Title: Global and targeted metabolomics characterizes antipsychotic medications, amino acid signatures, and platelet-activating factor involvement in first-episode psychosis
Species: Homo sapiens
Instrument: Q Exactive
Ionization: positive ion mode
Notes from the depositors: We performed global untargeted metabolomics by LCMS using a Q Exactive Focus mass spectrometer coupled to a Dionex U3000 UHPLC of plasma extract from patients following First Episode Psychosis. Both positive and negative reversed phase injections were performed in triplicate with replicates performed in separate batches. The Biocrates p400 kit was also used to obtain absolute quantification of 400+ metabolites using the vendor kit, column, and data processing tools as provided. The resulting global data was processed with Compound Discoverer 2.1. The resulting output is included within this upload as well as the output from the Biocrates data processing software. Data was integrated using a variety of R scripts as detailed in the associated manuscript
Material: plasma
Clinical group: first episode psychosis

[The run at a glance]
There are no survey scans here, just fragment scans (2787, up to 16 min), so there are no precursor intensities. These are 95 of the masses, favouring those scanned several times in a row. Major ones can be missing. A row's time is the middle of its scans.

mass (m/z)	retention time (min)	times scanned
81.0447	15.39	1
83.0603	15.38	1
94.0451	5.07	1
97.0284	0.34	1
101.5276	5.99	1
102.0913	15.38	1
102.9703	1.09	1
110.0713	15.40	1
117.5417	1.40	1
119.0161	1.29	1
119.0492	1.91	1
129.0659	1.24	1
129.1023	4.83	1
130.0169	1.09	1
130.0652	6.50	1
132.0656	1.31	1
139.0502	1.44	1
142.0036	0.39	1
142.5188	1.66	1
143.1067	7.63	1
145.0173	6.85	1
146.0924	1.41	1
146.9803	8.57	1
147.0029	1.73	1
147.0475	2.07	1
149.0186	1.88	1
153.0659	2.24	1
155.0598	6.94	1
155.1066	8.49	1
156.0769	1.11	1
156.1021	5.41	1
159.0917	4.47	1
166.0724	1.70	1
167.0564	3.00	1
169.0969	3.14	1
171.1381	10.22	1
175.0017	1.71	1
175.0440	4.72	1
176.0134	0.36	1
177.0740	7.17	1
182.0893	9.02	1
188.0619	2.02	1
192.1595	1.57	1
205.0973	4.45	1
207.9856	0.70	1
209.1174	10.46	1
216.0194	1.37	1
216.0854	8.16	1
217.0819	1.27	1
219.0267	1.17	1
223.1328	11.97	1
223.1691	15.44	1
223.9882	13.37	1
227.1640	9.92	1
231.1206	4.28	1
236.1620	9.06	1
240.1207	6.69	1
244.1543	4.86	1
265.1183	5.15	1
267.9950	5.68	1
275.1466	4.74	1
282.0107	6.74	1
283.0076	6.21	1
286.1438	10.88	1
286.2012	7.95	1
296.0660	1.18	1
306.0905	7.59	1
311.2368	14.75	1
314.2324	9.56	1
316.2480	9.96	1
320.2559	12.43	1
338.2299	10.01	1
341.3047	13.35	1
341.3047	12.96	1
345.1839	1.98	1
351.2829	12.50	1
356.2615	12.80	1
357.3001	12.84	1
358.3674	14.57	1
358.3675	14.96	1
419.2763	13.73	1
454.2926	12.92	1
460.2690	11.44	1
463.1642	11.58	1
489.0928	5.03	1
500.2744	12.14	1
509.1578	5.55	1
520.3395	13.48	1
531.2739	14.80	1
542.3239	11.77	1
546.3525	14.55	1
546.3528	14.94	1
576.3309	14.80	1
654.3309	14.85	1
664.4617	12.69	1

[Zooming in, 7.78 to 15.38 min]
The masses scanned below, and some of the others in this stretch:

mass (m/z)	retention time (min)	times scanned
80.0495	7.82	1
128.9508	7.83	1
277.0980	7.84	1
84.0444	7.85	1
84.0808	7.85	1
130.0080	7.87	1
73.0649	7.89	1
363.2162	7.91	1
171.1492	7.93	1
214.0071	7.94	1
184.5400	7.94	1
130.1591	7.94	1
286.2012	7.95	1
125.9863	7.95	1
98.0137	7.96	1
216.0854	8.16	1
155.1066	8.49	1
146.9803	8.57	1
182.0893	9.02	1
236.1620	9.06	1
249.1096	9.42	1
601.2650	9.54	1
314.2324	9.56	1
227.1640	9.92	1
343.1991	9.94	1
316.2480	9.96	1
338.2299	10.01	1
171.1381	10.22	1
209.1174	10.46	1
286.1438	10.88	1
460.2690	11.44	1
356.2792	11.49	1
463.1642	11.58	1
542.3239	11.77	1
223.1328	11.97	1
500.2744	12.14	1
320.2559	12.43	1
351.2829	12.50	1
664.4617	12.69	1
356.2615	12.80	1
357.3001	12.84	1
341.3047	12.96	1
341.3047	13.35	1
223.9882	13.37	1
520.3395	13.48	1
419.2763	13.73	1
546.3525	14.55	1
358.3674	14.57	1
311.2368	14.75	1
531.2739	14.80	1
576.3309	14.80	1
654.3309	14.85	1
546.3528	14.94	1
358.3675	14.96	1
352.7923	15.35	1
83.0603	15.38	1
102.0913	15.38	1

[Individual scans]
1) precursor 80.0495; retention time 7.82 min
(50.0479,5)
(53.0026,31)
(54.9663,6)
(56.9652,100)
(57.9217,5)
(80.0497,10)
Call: Composition C5H6N+; not identified further. Possibly formed in the source. Some main peaks are unassigned, so the spectrum may be mixed.

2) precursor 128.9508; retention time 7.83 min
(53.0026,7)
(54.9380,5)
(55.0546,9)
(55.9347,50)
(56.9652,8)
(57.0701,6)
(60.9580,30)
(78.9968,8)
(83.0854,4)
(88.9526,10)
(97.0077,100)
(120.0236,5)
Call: Probably not a sample metabolite as such: iron adduct ion, FeC2H3NO2+.

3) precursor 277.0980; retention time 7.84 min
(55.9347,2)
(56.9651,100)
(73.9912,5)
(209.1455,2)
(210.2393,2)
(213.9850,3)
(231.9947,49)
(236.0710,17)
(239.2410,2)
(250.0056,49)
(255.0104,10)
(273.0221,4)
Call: Probably not a sample metabolite as such: calcium adduct ion, CaC14H18N2Na+.

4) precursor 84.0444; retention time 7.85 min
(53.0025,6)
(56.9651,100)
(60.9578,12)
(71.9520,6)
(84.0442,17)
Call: Composition C4H6NO+; not identified further. Possibly formed in the source. Some main peaks are unassigned, so the spectrum may be mixed.

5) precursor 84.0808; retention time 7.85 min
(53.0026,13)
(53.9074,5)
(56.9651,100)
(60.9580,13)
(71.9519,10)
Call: Likely inorganic or metal-containing ion. This scan alone may not settle the call.

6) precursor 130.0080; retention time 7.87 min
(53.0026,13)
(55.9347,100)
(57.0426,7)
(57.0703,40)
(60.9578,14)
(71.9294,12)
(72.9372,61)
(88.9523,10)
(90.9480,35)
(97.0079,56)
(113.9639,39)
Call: Likely inorganic or metal-containing ion.

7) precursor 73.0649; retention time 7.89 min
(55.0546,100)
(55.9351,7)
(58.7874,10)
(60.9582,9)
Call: Ion C4H9O+, likely [M+H]+ of C4H8O; structure open.
Structure candidates for C4H8O [M+H]+, most likely first:
17% 2-methylpropanal, CC(C)C=O
7% 3-Buten-1-ol, C=CCCO
6% Cyclobutanol, OC1CCC1
6% Butanone, CCC(C)=O
64% other
Peak assignments:
55.0546 C4H7+ (H2O lost)

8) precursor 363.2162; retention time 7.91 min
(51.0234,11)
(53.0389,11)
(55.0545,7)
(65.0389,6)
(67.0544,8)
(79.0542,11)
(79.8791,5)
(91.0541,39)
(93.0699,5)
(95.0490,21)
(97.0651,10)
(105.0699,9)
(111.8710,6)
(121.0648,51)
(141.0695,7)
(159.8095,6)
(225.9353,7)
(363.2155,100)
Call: [M+H]+ of C21H30O5; a weak lead is 18-hydroxycorticosterone, CC12CCC(=O)C=C1CCC1C2C(O)CC2(CO)C(C(=O)CO)CCC12 or something close to it.
Peak assignments:
363.2155 precursor
141.0695 C11H9+
121.0648 C8H9O+
105.0699 C8H9+
97.0651 C6H9O+
95.0490 C6H7O+
93.0699 C7H9+
91.0541 C7H7+
79.0542 C6H7+
67.0544 C5H7+
65.0389 C5H5+
55.0545 C4H7+
53.0389 C4H5+
51.0234 C4H3+

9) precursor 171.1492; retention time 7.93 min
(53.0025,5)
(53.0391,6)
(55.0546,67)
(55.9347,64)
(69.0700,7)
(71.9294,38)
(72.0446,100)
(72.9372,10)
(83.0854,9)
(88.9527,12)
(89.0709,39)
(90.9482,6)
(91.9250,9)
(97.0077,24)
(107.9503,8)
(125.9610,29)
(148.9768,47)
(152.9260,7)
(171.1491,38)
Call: Ion C9H19N2O+, likely [M+H]+ of C9H18N2O; structure open.

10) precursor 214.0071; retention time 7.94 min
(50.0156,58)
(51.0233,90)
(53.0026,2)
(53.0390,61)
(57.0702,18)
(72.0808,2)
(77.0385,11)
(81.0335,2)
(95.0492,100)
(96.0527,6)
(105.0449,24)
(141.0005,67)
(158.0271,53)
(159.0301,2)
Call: No formula scored well. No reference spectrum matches.

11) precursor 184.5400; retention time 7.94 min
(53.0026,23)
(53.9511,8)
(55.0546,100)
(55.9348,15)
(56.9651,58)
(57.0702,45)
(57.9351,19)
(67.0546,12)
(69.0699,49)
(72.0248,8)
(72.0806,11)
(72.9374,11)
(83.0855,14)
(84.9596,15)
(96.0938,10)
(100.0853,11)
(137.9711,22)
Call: No formula scored well. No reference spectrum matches.

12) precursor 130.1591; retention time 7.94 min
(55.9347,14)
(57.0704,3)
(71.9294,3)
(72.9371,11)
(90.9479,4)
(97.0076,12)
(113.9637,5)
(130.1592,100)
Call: Ion formula probably C8H20N+.

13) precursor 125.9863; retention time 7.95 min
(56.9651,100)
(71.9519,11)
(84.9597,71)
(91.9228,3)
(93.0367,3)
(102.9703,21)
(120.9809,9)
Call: Likely inorganic or metal-containing ion.

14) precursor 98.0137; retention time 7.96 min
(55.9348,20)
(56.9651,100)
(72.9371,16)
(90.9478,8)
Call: Likely inorganic or metal-containing ion.

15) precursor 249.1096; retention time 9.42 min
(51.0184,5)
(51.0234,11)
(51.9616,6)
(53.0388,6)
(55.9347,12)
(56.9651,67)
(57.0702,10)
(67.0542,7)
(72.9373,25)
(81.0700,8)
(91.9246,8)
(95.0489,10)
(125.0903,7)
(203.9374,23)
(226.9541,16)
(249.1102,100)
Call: Composition C12H18NaO4+; not identified further. This ion alone may not settle the call. Some main peaks are unassigned, so the spectrum may be mixed.

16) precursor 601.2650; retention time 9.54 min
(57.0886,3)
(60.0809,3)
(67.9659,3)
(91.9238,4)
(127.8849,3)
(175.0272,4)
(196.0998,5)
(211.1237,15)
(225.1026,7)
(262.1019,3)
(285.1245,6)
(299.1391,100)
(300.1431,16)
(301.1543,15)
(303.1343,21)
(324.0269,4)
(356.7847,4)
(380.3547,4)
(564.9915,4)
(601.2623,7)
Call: Ion C33H37N4O7+, likely [M+H]+ of C33H36N4O7; structure open.
Peak assignments:
601.2623 precursor
303.1343 C16H19N2O4+
301.1543 C17H21N2O3+
299.1391 C17H19N2O3+
285.1245 C16H17N2O3+
225.1026 C14H13N2O+
211.1237 C14H15N2+

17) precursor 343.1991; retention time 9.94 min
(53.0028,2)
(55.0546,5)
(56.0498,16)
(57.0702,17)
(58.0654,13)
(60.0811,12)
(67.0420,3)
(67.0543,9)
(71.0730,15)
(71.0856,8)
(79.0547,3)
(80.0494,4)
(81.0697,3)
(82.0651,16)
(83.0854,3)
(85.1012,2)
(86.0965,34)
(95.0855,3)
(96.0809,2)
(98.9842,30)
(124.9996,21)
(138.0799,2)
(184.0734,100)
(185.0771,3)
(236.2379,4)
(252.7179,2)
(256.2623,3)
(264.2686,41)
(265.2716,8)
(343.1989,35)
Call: Small ions: 86.0965 C5H12N+, 82.0651 C5H8N+, 71.0856 C5H11+, 67.0543 C5H7+, 60.0811 C3H10N+, 58.0654 C3H8N+, 57.0702 C4H9+, 56.0498 C3H6N+. No formula scored well. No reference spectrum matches.

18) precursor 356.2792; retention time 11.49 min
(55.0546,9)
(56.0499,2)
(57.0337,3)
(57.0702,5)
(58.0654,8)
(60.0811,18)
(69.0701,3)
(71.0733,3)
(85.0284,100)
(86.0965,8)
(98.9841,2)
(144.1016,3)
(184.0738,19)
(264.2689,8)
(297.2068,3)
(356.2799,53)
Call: Fragments are those of a acylcarnitine. Mass fits CAR 13:1, C20H37NO4, as [M+H]+.
Peak assignments:
356.2799 precursor
264.2689 C18H34N+ (C2H4O4 lost)
86.0965 C5H12N+
85.0284 C4H5O2+
60.0811 C3H10N+
58.0654 C3H8N+
57.0702 C4H9+
55.0546 C4H7+

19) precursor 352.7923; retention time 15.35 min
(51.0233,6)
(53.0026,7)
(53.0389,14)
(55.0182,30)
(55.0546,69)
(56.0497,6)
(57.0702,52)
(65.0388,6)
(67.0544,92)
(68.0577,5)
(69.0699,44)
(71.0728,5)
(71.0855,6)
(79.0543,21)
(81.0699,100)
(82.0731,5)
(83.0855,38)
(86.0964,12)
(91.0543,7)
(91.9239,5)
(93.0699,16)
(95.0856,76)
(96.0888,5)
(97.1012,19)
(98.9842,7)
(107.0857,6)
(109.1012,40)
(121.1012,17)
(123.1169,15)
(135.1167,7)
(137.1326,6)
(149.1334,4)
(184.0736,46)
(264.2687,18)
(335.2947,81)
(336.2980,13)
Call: Small ions: 137.1326 C10H17+, 135.1167 C10H15+, 123.1169 C9H15+, 121.1012 C9H13+, 109.1012 C8H13+, 107.0857 C8H11+, 97.1012 C7H13+, 95.0856 C7H11+, 93.0699 C7H9+, 91.0543 C7H7+, 86.0964 C5H12N+, 83.0855 C6H11+, 81.0699 C6H9+, 79.0543 C6H7+, 71.0855 C5H11+, 69.0699 C5H9+, 67.0544 C5H7+, 65.0388 C5H5+, 57.0702 C4H9+, 56.0497 C3H6N+, 55.0546 C4H7+, 55.0182 C3H3O+, 53.0389 C4H5+, 51.0233 C4H3+. No formula scored well. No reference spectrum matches.

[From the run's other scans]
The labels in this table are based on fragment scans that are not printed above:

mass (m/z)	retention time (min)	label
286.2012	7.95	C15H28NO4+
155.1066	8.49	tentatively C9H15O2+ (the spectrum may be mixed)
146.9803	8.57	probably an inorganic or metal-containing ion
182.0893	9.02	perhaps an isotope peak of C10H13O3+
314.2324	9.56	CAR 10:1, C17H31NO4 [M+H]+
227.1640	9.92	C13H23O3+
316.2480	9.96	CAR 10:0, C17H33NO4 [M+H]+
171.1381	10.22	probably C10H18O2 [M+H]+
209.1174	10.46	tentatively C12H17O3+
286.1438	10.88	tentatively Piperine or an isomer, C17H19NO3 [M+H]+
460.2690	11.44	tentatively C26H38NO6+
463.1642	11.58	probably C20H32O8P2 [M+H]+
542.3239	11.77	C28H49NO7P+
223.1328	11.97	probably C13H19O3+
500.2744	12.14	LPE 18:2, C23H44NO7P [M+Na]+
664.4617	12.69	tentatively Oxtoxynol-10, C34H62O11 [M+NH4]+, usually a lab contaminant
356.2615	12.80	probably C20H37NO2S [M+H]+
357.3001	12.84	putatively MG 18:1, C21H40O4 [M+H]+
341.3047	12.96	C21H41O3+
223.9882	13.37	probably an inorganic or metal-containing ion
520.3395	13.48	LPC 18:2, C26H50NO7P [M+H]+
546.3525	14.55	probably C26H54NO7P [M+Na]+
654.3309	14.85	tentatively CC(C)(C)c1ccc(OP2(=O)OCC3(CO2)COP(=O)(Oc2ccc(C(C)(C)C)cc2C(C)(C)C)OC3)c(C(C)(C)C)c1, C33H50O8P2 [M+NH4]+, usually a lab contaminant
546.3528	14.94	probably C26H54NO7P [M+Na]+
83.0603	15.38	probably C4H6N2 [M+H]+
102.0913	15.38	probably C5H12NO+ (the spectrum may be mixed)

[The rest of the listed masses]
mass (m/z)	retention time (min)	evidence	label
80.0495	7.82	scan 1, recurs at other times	probably C5H6N+ (the spectrum may be mixed) (perhaps background, or a peak's tail)
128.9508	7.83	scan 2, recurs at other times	probably an iron adduct ion (perhaps background, or a peak's tail)
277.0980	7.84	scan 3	probably a calcium adduct ion
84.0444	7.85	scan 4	probably C4H6NO+ (the spectrum may be mixed)
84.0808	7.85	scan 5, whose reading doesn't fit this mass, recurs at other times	no label (perhaps background, or a peak's tail)
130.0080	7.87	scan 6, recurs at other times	probably an inorganic or metal-containing ion (perhaps background, or a peak's tail)
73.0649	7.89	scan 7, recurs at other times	probably C4H8O [M+H]+ (perhaps background, or a peak's tail)
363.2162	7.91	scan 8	tentatively 18-hydroxycorticosterone or an isomer, C21H30O5 [M+H]+
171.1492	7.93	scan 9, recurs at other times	probably C9H18N2O [M+H]+ (perhaps background, or a peak's tail)
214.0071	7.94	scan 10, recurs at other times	no label (perhaps background, or a peak's tail)
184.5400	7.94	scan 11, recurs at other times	no label (perhaps background, or a peak's tail)
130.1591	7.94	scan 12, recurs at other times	tentatively C8H20N+ (perhaps background, or a peak's tail)
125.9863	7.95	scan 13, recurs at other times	probably an inorganic or metal-containing ion (perhaps background, or a peak's tail)
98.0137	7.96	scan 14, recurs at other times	probably an inorganic or metal-containing ion (perhaps background, or a peak's tail)
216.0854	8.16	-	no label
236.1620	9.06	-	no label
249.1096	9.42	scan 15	probably C12H18NaO4+ (the spectrum may be mixed)
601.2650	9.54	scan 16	probably C33H36N4O7 [M+H]+
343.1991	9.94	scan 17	no label
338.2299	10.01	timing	probably [M+Na]+ of the molecule that gives 316.2480 (CAR 10:0)
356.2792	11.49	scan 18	CAR 13:1, C20H37NO4 [M+H]+
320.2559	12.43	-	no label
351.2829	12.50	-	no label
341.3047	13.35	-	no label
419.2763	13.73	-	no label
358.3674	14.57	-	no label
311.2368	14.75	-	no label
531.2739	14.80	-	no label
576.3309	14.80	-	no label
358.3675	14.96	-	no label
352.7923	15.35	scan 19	no label

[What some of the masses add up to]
- At 9.96 min, 2 masses probably come from one molecule, CAR 10:0 (C17H33NO4): 316.2480 [M+H]+ and 338.2299 [M+Na]+.